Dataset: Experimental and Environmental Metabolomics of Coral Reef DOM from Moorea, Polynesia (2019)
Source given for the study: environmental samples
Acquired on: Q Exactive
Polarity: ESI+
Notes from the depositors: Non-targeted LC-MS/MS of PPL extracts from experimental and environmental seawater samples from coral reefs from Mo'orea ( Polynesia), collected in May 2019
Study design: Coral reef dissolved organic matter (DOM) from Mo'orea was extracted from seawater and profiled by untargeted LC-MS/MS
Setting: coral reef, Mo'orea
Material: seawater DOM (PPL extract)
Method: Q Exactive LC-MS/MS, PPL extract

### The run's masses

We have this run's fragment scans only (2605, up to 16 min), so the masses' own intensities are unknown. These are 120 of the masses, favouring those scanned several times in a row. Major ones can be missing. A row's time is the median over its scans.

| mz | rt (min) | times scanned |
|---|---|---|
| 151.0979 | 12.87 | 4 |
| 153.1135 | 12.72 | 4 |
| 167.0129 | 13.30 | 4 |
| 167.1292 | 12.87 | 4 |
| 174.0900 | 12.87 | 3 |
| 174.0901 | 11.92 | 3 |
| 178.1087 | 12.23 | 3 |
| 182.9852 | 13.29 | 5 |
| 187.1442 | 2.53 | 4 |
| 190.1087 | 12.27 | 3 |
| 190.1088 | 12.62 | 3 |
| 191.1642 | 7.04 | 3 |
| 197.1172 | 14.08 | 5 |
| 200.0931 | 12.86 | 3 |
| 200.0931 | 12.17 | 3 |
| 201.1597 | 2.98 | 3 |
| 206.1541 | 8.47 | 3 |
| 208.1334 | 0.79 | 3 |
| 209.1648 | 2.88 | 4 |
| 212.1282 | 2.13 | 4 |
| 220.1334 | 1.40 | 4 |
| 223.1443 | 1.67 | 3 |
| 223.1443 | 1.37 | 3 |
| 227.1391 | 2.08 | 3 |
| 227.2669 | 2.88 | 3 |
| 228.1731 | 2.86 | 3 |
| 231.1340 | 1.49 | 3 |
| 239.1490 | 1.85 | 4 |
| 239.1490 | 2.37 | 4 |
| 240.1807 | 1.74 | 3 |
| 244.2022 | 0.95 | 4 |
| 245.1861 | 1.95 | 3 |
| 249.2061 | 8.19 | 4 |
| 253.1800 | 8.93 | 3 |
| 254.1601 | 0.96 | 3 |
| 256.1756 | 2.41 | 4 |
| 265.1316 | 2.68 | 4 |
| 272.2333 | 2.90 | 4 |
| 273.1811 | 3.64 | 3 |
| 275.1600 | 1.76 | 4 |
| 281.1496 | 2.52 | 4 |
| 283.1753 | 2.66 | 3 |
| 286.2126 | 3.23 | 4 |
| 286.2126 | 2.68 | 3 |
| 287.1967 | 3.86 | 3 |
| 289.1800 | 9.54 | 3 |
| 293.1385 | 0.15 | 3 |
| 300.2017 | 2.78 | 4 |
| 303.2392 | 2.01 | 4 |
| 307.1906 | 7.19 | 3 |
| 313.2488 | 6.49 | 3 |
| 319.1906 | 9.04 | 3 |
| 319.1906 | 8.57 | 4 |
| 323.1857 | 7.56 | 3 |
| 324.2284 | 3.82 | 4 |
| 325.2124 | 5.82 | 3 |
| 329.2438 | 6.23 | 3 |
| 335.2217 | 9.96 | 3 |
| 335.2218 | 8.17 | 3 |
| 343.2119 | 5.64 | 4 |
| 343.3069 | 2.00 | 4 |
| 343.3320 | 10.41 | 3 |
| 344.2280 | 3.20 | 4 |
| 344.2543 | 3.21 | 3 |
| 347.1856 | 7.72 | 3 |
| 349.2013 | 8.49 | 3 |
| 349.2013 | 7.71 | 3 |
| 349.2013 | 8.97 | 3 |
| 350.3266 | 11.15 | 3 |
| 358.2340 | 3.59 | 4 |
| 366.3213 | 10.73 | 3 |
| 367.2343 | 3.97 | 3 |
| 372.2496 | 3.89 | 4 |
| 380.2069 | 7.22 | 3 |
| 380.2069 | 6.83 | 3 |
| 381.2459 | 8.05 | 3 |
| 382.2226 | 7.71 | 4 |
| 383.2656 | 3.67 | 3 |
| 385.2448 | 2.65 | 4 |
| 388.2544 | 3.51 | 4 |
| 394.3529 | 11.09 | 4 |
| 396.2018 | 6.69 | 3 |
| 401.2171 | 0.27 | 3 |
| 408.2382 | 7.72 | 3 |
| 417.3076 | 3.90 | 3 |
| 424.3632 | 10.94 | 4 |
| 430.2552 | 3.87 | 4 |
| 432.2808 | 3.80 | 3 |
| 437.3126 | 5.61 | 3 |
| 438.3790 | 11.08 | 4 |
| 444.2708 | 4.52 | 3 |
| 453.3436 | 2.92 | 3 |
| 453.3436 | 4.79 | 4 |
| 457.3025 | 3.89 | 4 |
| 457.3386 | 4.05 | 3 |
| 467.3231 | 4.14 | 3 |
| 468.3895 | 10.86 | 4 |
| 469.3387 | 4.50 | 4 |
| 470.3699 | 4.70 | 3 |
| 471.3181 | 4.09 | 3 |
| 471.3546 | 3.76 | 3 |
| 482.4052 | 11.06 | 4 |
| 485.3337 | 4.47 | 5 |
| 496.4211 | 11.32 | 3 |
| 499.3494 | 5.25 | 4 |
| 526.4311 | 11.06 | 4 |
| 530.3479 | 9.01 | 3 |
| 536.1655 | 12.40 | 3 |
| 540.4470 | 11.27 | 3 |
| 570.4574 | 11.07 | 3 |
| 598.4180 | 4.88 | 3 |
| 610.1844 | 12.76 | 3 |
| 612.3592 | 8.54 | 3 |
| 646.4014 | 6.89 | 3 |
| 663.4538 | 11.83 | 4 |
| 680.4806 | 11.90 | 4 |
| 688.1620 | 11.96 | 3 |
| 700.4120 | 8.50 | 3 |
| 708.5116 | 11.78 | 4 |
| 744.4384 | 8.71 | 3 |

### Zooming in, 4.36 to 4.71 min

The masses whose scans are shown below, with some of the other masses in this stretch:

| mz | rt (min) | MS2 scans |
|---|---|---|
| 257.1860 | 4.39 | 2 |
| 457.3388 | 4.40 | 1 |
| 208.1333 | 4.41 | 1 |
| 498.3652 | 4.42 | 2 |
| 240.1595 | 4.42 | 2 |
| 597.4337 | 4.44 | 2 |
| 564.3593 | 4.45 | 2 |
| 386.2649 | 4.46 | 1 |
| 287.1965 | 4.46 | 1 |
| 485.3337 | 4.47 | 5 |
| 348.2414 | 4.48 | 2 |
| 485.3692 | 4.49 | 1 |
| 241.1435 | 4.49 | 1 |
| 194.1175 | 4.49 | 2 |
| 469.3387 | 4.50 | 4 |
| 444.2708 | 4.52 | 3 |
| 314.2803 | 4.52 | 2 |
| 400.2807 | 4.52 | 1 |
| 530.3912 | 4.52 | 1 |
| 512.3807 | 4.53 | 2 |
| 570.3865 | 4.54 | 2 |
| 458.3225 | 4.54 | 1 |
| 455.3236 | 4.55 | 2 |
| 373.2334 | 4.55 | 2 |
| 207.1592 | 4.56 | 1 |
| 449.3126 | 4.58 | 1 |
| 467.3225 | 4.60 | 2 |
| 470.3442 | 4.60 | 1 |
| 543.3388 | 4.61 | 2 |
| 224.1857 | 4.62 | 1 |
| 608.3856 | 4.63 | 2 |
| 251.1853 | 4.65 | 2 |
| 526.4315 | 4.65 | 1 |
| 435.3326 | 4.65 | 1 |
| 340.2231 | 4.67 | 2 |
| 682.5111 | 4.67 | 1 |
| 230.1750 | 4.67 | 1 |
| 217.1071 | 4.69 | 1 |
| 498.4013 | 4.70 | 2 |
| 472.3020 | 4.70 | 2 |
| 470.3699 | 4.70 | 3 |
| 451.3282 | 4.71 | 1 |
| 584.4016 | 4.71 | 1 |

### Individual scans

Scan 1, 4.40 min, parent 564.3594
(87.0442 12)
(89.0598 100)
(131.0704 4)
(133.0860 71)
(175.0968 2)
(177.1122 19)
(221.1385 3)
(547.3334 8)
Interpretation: [M+NH4]+, C24H50O13, OCCOCCOCCOCCOCCOCCOCCOCCOCCOCCOCCOCCO, dodecaethylene glycol [level 2]. Belongs to Organic oxygen compounds / Organooxygen compounds.
Annotated peaks: 547.3334 C24H51O13+ (NH3 lost) | 221.1385 C10H21O5+ from *CCOCCOCCOCCOCCO | 177.1122 C8H17O4+ from *CCOCCOCCOCCO | 175.0968 C8H15O4+ | 133.0860 C6H13O3+ from *CCOCCOCCO | 131.0704 C6H11O3+ | 89.0598 C4H9O2+ from *CCOCCO | 87.0442 C4H7O2+

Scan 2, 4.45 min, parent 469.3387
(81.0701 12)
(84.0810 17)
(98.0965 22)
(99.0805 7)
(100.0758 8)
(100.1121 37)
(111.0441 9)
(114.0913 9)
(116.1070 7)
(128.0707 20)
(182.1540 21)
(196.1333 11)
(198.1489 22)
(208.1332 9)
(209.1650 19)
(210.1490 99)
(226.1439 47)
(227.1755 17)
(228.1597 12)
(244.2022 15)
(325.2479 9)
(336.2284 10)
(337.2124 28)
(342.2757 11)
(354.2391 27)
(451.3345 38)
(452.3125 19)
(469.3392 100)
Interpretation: Likely formula C24H44N4O5 ([M+H]+, ion C24H45N4O5+). Estimated probability 0.94.
Annotated peaks: 469.3392 C24H45N4O5+ (precursor) | 452.3125 C24H42N3O5+ (NH3 lost) | 354.2391 C18H32N3O4+ (C6H13NO lost) | 342.2757 C18H36N3O3+ (C6H9NO2 lost) | 337.2124 C18H29N2O4+ (C6H16N2O lost) | 336.2284 C18H30N3O3+ (C6H15NO2 lost) | 325.2479 C18H33N2O3+ (C6H12N2O2 lost) | 244.2022 C12H26N3O2+ | 228.1597 C12H22NO3+ | 227.1755 C12H23N2O2+ | 226.1439 C12H20NO3+ | 210.1490 C12H20NO2+ | 209.1650 C12H21N2O+ | 208.1332 C12H18NO2+ | 198.1489 C11H20NO2+ | 196.1333 C11H18NO2+ | 182.1540 C11H20NO+ | 128.0707 C6H10NO2+ | 116.1070 C6H14NO+ | 114.0913 C6H12NO+ | 111.0441 C6H7O2+ | 100.1121 C6H14N+ | 100.0758 C5H10NO+ | 99.0805 C6H11O+ | 98.0965 C6H12N+ | 84.0810 C5H10N+ | 81.0701 C6H9+

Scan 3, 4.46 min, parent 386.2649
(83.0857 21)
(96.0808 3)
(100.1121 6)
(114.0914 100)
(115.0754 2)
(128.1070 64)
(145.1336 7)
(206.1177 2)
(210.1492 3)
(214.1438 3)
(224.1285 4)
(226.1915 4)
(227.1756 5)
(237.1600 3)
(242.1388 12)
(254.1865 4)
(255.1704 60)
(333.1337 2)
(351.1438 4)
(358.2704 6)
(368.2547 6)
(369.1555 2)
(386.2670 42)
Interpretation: Likely formula C19H35N3O5 ([M+H]+, ion C19H36N3O5+). Estimated probability 0.97.
Annotated peaks: 386.2670 C19H36N3O5+ (precursor) | 368.2547 C19H34N3O4+ (H2O lost) | 358.2704 C18H36N3O4+ (CO lost) | 255.1704 C13H23N2O3+ (C6H13NO2 lost) | 242.1388 C12H20NO4+ (C7H16N2O lost) | 227.1756 C12H23N2O2+ (C7H13NO3 lost) | 224.1285 C12H18NO3+ (C7H18N2O2 lost) | 145.1336 C7H17N2O+ | 128.1070 C7H14NO+ | 114.0914 C6H12NO+ | 100.1121 C6H14N+ | 83.0857 C6H11+

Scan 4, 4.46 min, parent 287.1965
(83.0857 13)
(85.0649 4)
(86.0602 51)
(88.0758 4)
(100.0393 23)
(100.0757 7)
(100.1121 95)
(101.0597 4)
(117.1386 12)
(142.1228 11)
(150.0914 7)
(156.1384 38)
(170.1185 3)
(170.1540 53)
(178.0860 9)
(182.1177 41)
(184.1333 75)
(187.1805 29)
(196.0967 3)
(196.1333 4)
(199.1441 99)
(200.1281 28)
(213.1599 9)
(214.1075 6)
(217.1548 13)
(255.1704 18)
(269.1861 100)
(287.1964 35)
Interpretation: Likely formula C14H26N2O4 ([M+H]+, ion C14H27N2O4+). Estimated probability 0.96.
Annotated peaks: 287.1964 C14H27N2O4+ (precursor) | 269.1861 C14H25N2O3+ (H2O lost) | 255.1704 C13H23N2O3+ (CH4O lost) | 217.1548 C10H21N2O3+ (C4H6O lost) | 214.1075 C10H16NO4+ (C4H11N lost) | 213.1599 C11H21N2O2+ (C3H6O2 lost) | 200.1281 C10H18NO3+ (C4H9NO lost) | 199.1441 C10H19N2O2+ (C4H8O2 lost) | 187.1805 C10H23N2O+ (C4H4O3 lost) | 184.1333 C10H18NO2+ (C4H9NO2 lost) | 182.1177 C10H16NO2+ (C4H11NO2 lost) | 170.1540 C10H20NO+ (C4H7NO3 lost) | 156.1384 C9H18NO+ (C5H9NO3 lost) | 150.0914 C9H12NO+ | 142.1228 C8H16NO+ (C6H11NO3 lost) | 117.1386 C6H17N2+ (C8H10O4 lost) | 100.1121 C6H14N+ (C8H13NO4 lost) | 100.0757 C5H10NO+ (C9H17NO3 lost) | 100.0393 C4H6NO2+ (C10H21NO2 lost) | 88.0758 C4H10NO+ (C10H17NO3 lost) | 86.0602 C4H8NO+ | 83.0857 C6H11+

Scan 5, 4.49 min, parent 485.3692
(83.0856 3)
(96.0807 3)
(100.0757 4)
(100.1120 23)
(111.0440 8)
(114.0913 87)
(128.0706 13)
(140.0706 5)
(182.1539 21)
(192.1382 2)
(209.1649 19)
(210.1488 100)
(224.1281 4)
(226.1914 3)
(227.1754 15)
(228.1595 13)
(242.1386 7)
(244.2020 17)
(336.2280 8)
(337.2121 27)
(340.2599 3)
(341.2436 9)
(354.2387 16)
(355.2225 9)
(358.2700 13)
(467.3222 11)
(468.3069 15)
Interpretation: Likely formula C25H48N4O5 ([M+H]+, ion C25H49N4O5+). A better scan would help confirm this. Estimated probability 0.90.
Annotated peaks: 358.2700 C18H36N3O4+ (C7H13NO lost) | 355.2225 C18H31N2O5+ (C7H18N2 lost) | 354.2387 C18H32N3O4+ (C7H17NO lost) | 341.2436 C18H33N2O4+ (C7H16N2O lost) | 244.2020 C12H26N3O2+ | 242.1386 C12H20NO4+ | 228.1595 C12H22NO3+ | 227.1754 C12H23N2O2+ | 210.1488 C12H20NO2+ | 209.1649 C12H21N2O+ | 182.1539 C11H20NO+ | 140.0706 C7H10NO2+ | 128.0706 C6H10NO2+ | 114.0913 C6H12NO+ | 111.0440 C6H7O2+ | 100.1120 C6H14N+

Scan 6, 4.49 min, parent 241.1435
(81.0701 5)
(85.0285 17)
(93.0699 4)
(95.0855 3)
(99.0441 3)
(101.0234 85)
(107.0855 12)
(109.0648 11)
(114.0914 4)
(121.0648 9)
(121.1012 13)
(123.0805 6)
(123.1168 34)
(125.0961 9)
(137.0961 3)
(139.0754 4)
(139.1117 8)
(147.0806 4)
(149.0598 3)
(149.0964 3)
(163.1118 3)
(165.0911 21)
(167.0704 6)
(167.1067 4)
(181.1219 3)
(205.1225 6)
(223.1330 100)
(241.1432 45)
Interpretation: Likely formula C13H20O4 ([M+H]+, ion C13H21O4+). Estimated probability 0.95.
Annotated peaks: 241.1432 C13H21O4+ (precursor) | 223.1330 C13H19O3+ (H2O lost) | 205.1225 C13H17O2+ (2 H2O lost) | 167.0704 C9H11O3+ (C4H10O lost) | 165.0911 C10H13O2+ (C3H8O2 lost) | 139.1117 C9H15O+ (C4H6O3 lost) | 125.0961 C8H13O+ (C5H8O3 lost) | 123.1168 C9H15+ (C4H6O4 lost) | 123.0805 C8H11O+ (C5H10O3 lost) | 121.1012 C9H13+ (C4H8O4 lost) | 121.0648 C8H9O+ (C5H12O3 lost) | 109.0648 C7H9O+ (C6H12O3 lost) | 107.0855 C8H11+ (C5H10O4 lost) | 101.0234 C4H5O3+ (C9H16O lost) | 85.0285 C4H5O2+ (C9H16O2 lost) | 81.0701 C6H9+ (C7H12O4 lost)

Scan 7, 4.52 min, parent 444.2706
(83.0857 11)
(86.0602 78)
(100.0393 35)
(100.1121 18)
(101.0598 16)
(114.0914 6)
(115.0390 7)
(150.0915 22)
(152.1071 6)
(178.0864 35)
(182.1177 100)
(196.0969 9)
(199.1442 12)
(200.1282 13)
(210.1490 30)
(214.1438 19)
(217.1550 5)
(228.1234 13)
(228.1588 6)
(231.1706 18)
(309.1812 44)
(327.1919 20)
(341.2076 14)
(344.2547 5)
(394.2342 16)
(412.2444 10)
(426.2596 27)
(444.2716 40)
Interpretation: Likely formula C21H37N3O7 ([M+H]+, ion C21H38N3O7+). Estimated probability 0.91.
Annotated peaks: 444.2716 C21H38N3O7+ (precursor) | 426.2596 C21H36N3O6+ (H2O lost) | 412.2444 C20H34N3O6+ (CH4O lost) | 394.2342 C20H32N3O5+ | 344.2547 C17H34N3O4+ (C4H4O3 lost) | 341.2076 C17H29N2O5+ (C4H9NO2 lost) | 327.1919 C16H27N2O5+ (C5H11NO2 lost) | 309.1812 C16H25N2O4+ (C5H13NO3 lost) | 231.1706 C11H23N2O3+ | 228.1588 C12H22NO3+ | 228.1234 C11H18NO4+ | 217.1550 C10H21N2O3+ | 214.1438 C11H20NO3+ | 210.1490 C12H20NO2+ | 200.1282 C10H18NO3+ | 199.1442 C10H19N2O2+ | 196.0969 C10H14NO3+ | 182.1177 C10H16NO2+ | 178.0864 C10H12NO2+ | 152.1071 C9H14NO+ | 150.0915 C9H12NO+ | 115.0390 C5H7O3+ | 114.0914 C6H12NO+ | 101.0598 C5H9O2+ | 100.1121 C6H14N+ | 100.0393 C4H6NO2+ | 86.0602 C4H8NO+ | 83.0857 C6H11+

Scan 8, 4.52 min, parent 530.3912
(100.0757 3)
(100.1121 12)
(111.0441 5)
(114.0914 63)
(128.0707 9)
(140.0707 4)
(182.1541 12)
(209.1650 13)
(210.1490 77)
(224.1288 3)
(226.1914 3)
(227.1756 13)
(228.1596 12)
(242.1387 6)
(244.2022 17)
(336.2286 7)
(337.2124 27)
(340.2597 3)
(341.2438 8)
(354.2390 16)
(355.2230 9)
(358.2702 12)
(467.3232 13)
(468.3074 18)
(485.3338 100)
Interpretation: Ion formula C26H52N5O6+; adduct and structure open. This ion alone may not settle the call. Estimated probability 0.93.
Annotated peaks: 485.3338 C24H45N4O6+ (C2H7N lost) | 467.3232 C24H43N4O5+ | 358.2702 C18H36N3O4+ (C8H16N2O2 lost) | 355.2230 C18H31N2O5+ (C8H21N3O lost) | 354.2390 C18H32N3O4+ (C8H20N2O2 lost) | 341.2438 C18H33N2O4+ (C8H19N3O2 lost) | 244.2022 C12H26N3O2+ | 242.1387 C12H20NO4+ | 228.1596 C12H22NO3+ | 227.1756 C12H23N2O2+ | 210.1490 C12H20NO2+ | 209.1650 C12H21N2O+ | 182.1541 C11H20NO+ | 128.0707 C6H10NO2+ | 114.0914 C6H12NO+ | 111.0441 C6H7O2+ | 100.1121 C6H14N+

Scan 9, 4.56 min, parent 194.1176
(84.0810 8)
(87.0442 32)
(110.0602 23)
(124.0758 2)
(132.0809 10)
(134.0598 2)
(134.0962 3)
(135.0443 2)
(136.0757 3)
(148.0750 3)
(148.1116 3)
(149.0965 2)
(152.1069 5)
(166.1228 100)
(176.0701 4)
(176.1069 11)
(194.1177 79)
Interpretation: Ion formula C11H16NO2+; adduct and structure open. Estimated probability 0.99.
Annotated peaks: 194.1177 C11H16NO2+ (precursor) | 176.1069 C11H14NO+ (H2O lost) | 166.1228 C10H16NO+ (CO lost) | 152.1069 C9H14NO+ (C2H2O lost) | 132.0809 C9H10N+ (C2H6O2 lost) | 110.0602 C6H8NO+ (C5H8O lost) | 87.0442 C4H7O2+ (C7H9N lost) | 84.0810 C5H10N+ (C6H6O2 lost)

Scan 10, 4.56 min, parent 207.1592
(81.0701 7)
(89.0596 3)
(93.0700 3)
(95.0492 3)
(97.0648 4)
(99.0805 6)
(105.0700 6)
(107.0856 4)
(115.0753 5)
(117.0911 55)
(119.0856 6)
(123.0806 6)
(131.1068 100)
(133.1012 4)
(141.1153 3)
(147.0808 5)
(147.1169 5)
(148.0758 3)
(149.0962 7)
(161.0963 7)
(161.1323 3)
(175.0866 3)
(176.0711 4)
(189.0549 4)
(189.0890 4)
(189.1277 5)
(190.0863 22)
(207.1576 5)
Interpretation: Likely formula C10H22O4 ([M+H]+, ion C10H23O4+). Estimated probability 0.95. Likely class: Organooxygen compounds.
Annotated peaks: 207.1576 C10H23O4+ (precursor) | 131.1068 C7H15O2+ (C3H8O2 lost) | 123.0806 C8H11O+ | 119.0856 C9H11+ | 117.0911 C6H13O2+ (C4H10O2 lost) | 105.0700 C8H9+ | 99.0805 C6H11O+ | 81.0701 C6H9+

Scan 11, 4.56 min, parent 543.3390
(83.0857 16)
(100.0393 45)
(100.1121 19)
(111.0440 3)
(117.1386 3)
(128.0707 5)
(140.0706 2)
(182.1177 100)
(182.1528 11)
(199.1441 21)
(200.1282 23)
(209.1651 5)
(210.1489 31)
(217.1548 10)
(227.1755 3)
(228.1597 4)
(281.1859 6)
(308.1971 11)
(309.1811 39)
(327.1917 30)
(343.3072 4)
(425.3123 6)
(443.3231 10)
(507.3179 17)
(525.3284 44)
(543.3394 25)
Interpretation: Likely formula C26H46N4O8 ([M+H]+, ion C26H47N4O8+). Estimated probability 0.98.
Annotated peaks: 543.3394 C26H47N4O8+ (precursor) | 525.3284 C26H45N4O7+ (H2O lost) | 507.3179 C26H43N4O6+ (2 H2O lost) | 443.3231 C22H43N4O5+ (C4H4O3 lost) | 327.1917 C16H27N2O5+ | 309.1811 C16H25N2O4+ | 308.1971 C16H26N3O3+ | 281.1859 C15H25N2O3+ | 217.1548 C10H21N2O3+ | 210.1489 C12H20NO2+ | 209.1651 C12H21N2O+ | 200.1282 C10H18NO3+ | 199.1441 C10H19N2O2+ | 182.1177 C10H16NO2+ | 128.0707 C6H10NO2+ | 100.1121 C6H14N+ | 100.0393 C4H6NO2+ | 83.0857 C6H11+

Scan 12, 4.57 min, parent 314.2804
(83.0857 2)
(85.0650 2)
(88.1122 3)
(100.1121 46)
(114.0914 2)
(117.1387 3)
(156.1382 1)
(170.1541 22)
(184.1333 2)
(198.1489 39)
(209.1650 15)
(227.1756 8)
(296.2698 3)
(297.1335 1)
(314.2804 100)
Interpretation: Likely formula C17H35N3O2 ([M+H]+, ion C17H36N3O2+). Estimated probability 0.98.
Ranked candidates for C17H35N3O2 [M+H]+: CCCCCNC(=O)CCCCC(=O)NCCCCCCN (in silico) 0.20 | not listed 0.80
Annotated peaks: 314.2804 C17H36N3O2+ (precursor) | 296.2698 C17H34N3O+ (H2O lost) | 227.1756 C12H23N2O2+ (C5H13N lost) | 198.1489 C11H20NO2+ (C6H16N2 lost) | 184.1333 C10H18NO2+ (C7H18N2 lost) | 170.1541 C10H20NO+ (C7H16N2O lost) | 117.1387 C6H17N2+ (C11H19NO2 lost) | 114.0914 C6H12NO+ | 100.1121 C6H14N+ | 88.1122 C5H14N+ | 85.0650 C5H9O+

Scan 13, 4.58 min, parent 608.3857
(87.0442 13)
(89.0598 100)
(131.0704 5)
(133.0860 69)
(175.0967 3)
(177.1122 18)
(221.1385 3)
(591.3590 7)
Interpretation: Tentative: HO-PEG13-OH (C26H54O14, [M+NH4]+), OCCOCCOCCOCCOCCOCCOCCOCCOCCOCCOCCOCCOCCO, or a close isomer.
Annotated peaks: 221.1385 C10H21O5+ | 177.1122 C8H17O4+ | 133.0860 C6H13O3+ | 89.0598 C4H9O2+ | 87.0442 C4H7O2+

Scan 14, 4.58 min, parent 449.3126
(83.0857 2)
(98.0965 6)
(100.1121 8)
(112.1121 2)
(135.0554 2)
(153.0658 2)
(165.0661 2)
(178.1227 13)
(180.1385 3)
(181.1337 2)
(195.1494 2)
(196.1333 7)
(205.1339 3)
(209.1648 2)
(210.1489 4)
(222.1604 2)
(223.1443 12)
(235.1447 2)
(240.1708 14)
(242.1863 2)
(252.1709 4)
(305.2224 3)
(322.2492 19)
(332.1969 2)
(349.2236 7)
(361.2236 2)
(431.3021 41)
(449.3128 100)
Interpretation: Ion formula C24H41N4O4+; adduct and structure open. Estimated probability 0.99.
Annotated peaks: 449.3128 C24H41N4O4+ (precursor) | 431.3021 C24H39N4O3+ (H2O lost) | 361.2236 C19H29N4O3+ (C5H12O lost) | 349.2236 C18H29N4O3+ (C6H12O lost) | 332.1969 C18H26N3O3+ (C6H15NO lost) | 322.2492 C18H32N3O2+ (C6H9NO2 lost) | 305.2224 C18H29N2O2+ (C6H12N2O2 lost) | 252.1709 C13H22N3O2+ (C11H19NO2 lost) | 242.1863 C12H24N3O2+ | 240.1708 C12H22N3O2+ | 235.1447 C13H19N2O2+ | 223.1443 C12H19N2O2+ | 222.1604 C12H20N3O+ | 210.1489 C12H20NO2+ | 209.1648 C12H21N2O+ | 205.1339 C12H17N2O+ | 196.1333 C11H18NO2+ | 195.1494 C11H19N2O+ | 181.1337 C10H17N2O+ | 180.1385 C11H18NO+ | 178.1227 C11H16NO+ | 165.0661 C8H9N2O2+ | 153.0658 C7H9N2O2+ | 135.0554 C7H7N2O+ | 112.1121 C7H14N+ | 100.1121 C6H14N+ | 98.0965 C6H12N+ | 83.0857 C6H11+

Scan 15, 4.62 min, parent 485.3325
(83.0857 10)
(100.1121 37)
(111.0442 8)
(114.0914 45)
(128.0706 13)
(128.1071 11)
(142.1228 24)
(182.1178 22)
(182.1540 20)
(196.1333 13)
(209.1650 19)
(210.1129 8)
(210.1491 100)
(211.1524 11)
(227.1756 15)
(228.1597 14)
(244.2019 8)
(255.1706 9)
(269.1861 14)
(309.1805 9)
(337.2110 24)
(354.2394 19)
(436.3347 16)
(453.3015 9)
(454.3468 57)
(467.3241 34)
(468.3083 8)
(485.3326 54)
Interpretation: Likely formula C24H44N4O6 ([M+H]+, ion C24H45N4O6+). Estimated probability 0.74.
Annotated peaks: 485.3326 C24H45N4O6+ (precursor) | 468.3083 C24H42N3O6+ (NH3 lost) | 467.3241 C24H43N4O5+ (H2O lost) | 354.2394 C18H32N3O4+ (C6H13NO2 lost) | 309.1805 C16H25N2O4+ (C8H20N2O2 lost) | 269.1861 C14H25N2O3+ | 255.1706 C13H23N2O3+ | 244.2019 C12H26N3O2+ | 228.1597 C12H22NO3+ | 227.1756 C12H23N2O2+ | 210.1491 C12H20NO2+ | 210.1129 C11H16NO3+ | 209.1650 C12H21N2O+ | 196.1333 C11H18NO2+ | 182.1540 C11H20NO+ | 182.1178 C10H16NO2+ | 142.1228 C8H16NO+ | 128.1071 C7H14NO+ | 128.0706 C6H10NO2+ | 114.0914 C6H12NO+ | 111.0442 C6H7O2+ | 100.1121 C6H14N+ | 83.0857 C6H11+

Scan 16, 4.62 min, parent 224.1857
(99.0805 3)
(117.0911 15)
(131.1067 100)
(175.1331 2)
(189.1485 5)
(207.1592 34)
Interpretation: Elutes with scan 10, and together they fit one molecule, C10H22O4, as [M+H]+ there and [M+NH4]+ here. So this ion is probably C10H26NO4+.
Ranked candidates for C10H22O4 [M+NH4]+: COCC(C)OCC(C)OCC(C)O 0.08 | 3-[3-(3-methoxypropoxy)propoxy]propan-1-ol, COCCCOCCCOCCCO 0.07 | 1-[1-(2-methoxypropoxy)propan-2-yloxy]propan-2-ol, COC(C)COCC(C)OCC(C)O 0.07 | 1-[2-(2-methoxypropoxy)propoxy]propan-2-ol, COC(C)COC(C)COCC(C)O 0.03 | not listed 0.75
Annotated peaks: 207.1592 C10H23O4+ (NH3 lost) | 189.1485 C10H21O3+ (H2O + NH3 lost) | 131.1067 C7H15O2+ | 117.0911 C6H13O2+

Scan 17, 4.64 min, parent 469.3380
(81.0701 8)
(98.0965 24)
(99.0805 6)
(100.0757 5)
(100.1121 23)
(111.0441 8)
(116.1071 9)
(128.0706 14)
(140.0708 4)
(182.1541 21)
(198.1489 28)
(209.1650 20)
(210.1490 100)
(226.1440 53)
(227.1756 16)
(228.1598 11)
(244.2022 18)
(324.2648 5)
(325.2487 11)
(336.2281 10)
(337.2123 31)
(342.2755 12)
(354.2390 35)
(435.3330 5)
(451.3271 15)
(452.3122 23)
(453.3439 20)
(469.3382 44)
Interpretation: Likely formula C24H44N4O5 ([M+H]+, ion C24H45N4O5+). Estimated probability 0.96. Likely class: Fatty Acyls.
Annotated peaks: 469.3382 C24H45N4O5+ (precursor) | 452.3122 C24H42N3O5+ (NH3 lost) | 451.3271 C24H43N4O4+ (H2O lost) | 354.2390 C18H32N3O4+ (C6H13NO lost) | 342.2755 C18H36N3O3+ (C6H9NO2 lost) | 337.2123 C18H29N2O4+ (C6H16N2O lost) | 336.2281 C18H30N3O3+ (C6H15NO2 lost) | 325.2487 C18H33N2O3+ (C6H12N2O2 lost) | 324.2648 C18H34N3O2+ (C6H11NO3 lost) | 244.2022 C12H26N3O2+ | 228.1598 C12H22NO3+ | 227.1756 C12H23N2O2+ | 226.1440 C12H20NO3+ | 210.1490 C12H20NO2+ | 209.1650 C12H21N2O+ | 198.1489 C11H20NO2+ | 182.1541 C11H20NO+ | 128.0706 C6H10NO2+ | 116.1071 C6H14NO+ | 111.0441 C6H7O2+ | 100.1121 C6H14N+ | 100.0757 C5H10NO+ | 99.0805 C6H11O+ | 98.0965 C6H12N+ | 81.0701 C6H9+

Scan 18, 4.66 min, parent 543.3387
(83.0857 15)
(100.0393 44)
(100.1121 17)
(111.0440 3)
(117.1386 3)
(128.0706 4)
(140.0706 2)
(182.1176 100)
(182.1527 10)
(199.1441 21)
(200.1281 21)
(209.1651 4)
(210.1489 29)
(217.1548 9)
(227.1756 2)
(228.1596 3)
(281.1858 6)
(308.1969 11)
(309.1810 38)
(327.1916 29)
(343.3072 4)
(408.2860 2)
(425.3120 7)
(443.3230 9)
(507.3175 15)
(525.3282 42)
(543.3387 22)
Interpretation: Likely formula C26H46N4O8 ([M+H]+, ion C26H47N4O8+). Estimated probability 0.98.
Annotated peaks: 543.3387 C26H47N4O8+ (precursor) | 525.3282 C26H45N4O7+ (H2O lost) | 507.3175 C26H43N4O6+ (2 H2O lost) | 443.3230 C22H43N4O5+ (C4H4O3 lost) | 327.1916 C16H27N2O5+ | 309.1810 C16H25N2O4+ | 308.1969 C16H26N3O3+ | 281.1858 C15H25N2O3+ | 217.1548 C10H21N2O3+ | 210.1489 C12H20NO2+ | 209.1651 C12H21N2O+ | 200.1281 C10H18NO3+ | 199.1441 C10H19N2O2+ | 182.1176 C10H16NO2+ | 128.0706 C6H10NO2+ | 100.1121 C6H14N+ | 100.0393 C4H6NO2+ | 83.0857 C6H11+

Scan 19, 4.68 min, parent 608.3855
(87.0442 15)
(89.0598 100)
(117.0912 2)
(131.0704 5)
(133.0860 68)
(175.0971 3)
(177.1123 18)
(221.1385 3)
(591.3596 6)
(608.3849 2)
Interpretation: C26H54O14, [M+NH4]+: HO-PEG13-OH or an isomer (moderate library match). OCCOCCOCCOCCOCCOCCOCCOCCOCCOCCOCCOCCOCCO.
Annotated peaks: 608.3849 C26H58NO14+ (precursor) | 221.1385 C10H21O5+ | 177.1123 C8H17O4+ | 133.0860 C6H13O3+ | 117.0912 C6H13O2+ | 89.0598 C4H9O2+ | 87.0442 C4H7O2+

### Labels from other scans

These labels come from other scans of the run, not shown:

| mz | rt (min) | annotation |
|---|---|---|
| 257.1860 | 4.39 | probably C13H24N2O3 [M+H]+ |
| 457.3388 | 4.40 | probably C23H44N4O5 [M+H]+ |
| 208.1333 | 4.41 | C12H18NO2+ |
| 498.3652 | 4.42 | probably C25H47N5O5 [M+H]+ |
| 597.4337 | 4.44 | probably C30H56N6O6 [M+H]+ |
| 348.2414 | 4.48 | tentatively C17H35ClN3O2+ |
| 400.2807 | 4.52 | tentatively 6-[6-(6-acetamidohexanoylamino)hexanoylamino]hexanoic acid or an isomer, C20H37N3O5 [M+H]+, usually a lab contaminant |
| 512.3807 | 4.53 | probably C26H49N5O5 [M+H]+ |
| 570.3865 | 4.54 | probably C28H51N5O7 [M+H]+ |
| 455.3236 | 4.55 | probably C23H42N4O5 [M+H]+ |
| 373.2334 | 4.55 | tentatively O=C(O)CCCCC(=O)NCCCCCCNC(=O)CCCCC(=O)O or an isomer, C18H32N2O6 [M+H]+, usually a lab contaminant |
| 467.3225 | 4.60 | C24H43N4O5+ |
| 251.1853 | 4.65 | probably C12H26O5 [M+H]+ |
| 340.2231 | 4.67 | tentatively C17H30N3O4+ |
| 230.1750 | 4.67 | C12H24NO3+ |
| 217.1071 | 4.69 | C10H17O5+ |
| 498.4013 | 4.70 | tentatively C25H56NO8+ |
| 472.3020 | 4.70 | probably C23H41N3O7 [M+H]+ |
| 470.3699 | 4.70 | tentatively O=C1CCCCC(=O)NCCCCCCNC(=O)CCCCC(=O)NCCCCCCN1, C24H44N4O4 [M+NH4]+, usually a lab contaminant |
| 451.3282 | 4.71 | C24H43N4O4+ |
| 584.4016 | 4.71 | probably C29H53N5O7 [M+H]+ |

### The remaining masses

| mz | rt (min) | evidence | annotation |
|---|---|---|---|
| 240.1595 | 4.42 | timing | probably [M+H-NH3]+ of the molecule that gives 257.1860 (C13H24N2O3) |
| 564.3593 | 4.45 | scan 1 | putatively dodecaethylene glycol, C24H50O13 [M+NH4]+, usually a lab contaminant |
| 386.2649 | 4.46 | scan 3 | probably C19H35N3O5 [M+H]+ |
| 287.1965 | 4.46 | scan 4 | probably C14H26N2O4 [M+H]+ |
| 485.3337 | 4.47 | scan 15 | probably C24H44N4O6 [M+H]+ |
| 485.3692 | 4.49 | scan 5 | probably C25H48N4O5 [M+H]+ |
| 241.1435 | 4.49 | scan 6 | probably C13H20O4 [M+H]+ |
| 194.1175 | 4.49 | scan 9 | C11H16NO2+ |
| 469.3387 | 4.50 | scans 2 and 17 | probably C24H44N4O5 [M+H]+ |
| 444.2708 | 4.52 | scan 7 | probably C21H37N3O7 [M+H]+ |
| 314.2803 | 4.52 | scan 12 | probably C17H35N3O2 [M+H]+ |
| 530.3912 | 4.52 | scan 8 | probably C26H52N5O6+ |
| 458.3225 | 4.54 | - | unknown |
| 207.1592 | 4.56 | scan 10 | probably C10H22O4 [M+H]+ |
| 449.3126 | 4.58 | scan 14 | C24H41N4O4+ |
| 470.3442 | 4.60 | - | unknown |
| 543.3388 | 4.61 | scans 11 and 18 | probably C26H46N4O8 [M+H]+ |
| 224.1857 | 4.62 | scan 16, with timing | probably [M+NH4]+ of the molecule that gives 207.1592 (C10H22O4) |
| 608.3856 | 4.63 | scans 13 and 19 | tentatively HO-PEG13-OH or an isomer, C26H54O14 [M+NH4]+, usually a lab contaminant |
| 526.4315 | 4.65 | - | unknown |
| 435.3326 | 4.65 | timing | probably [M+H-H2O]+ of the molecule that gives 470.3699 (tentatively O=C1CCCCC(=O)NCCCCCCNC(=O)CCCCC(=O)NCCCCCCN1), usually a lab contaminant |
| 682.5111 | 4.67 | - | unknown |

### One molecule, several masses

- At 4.39 min, 2 masses probably come from one molecule, C13H24N2O3: 257.1860 [M+H]+ and 240.1595 [M+H-NH3]+.
- At 4.56 min, 2 masses probably come from one molecule, C10H22O4: 207.1592 [M+H]+ and 224.1857 [M+NH4]+.
- At 4.70 min, 2 masses probably come from one molecule, tentatively O=C1CCCCC(=O)NCCCCCCNC(=O)CCCCC(=O)NCCCCCCN1 (C24H44N4O4), usually a lab contaminant: 470.3699 [M+NH4]+ and 435.3326 [M+H-H2O]+.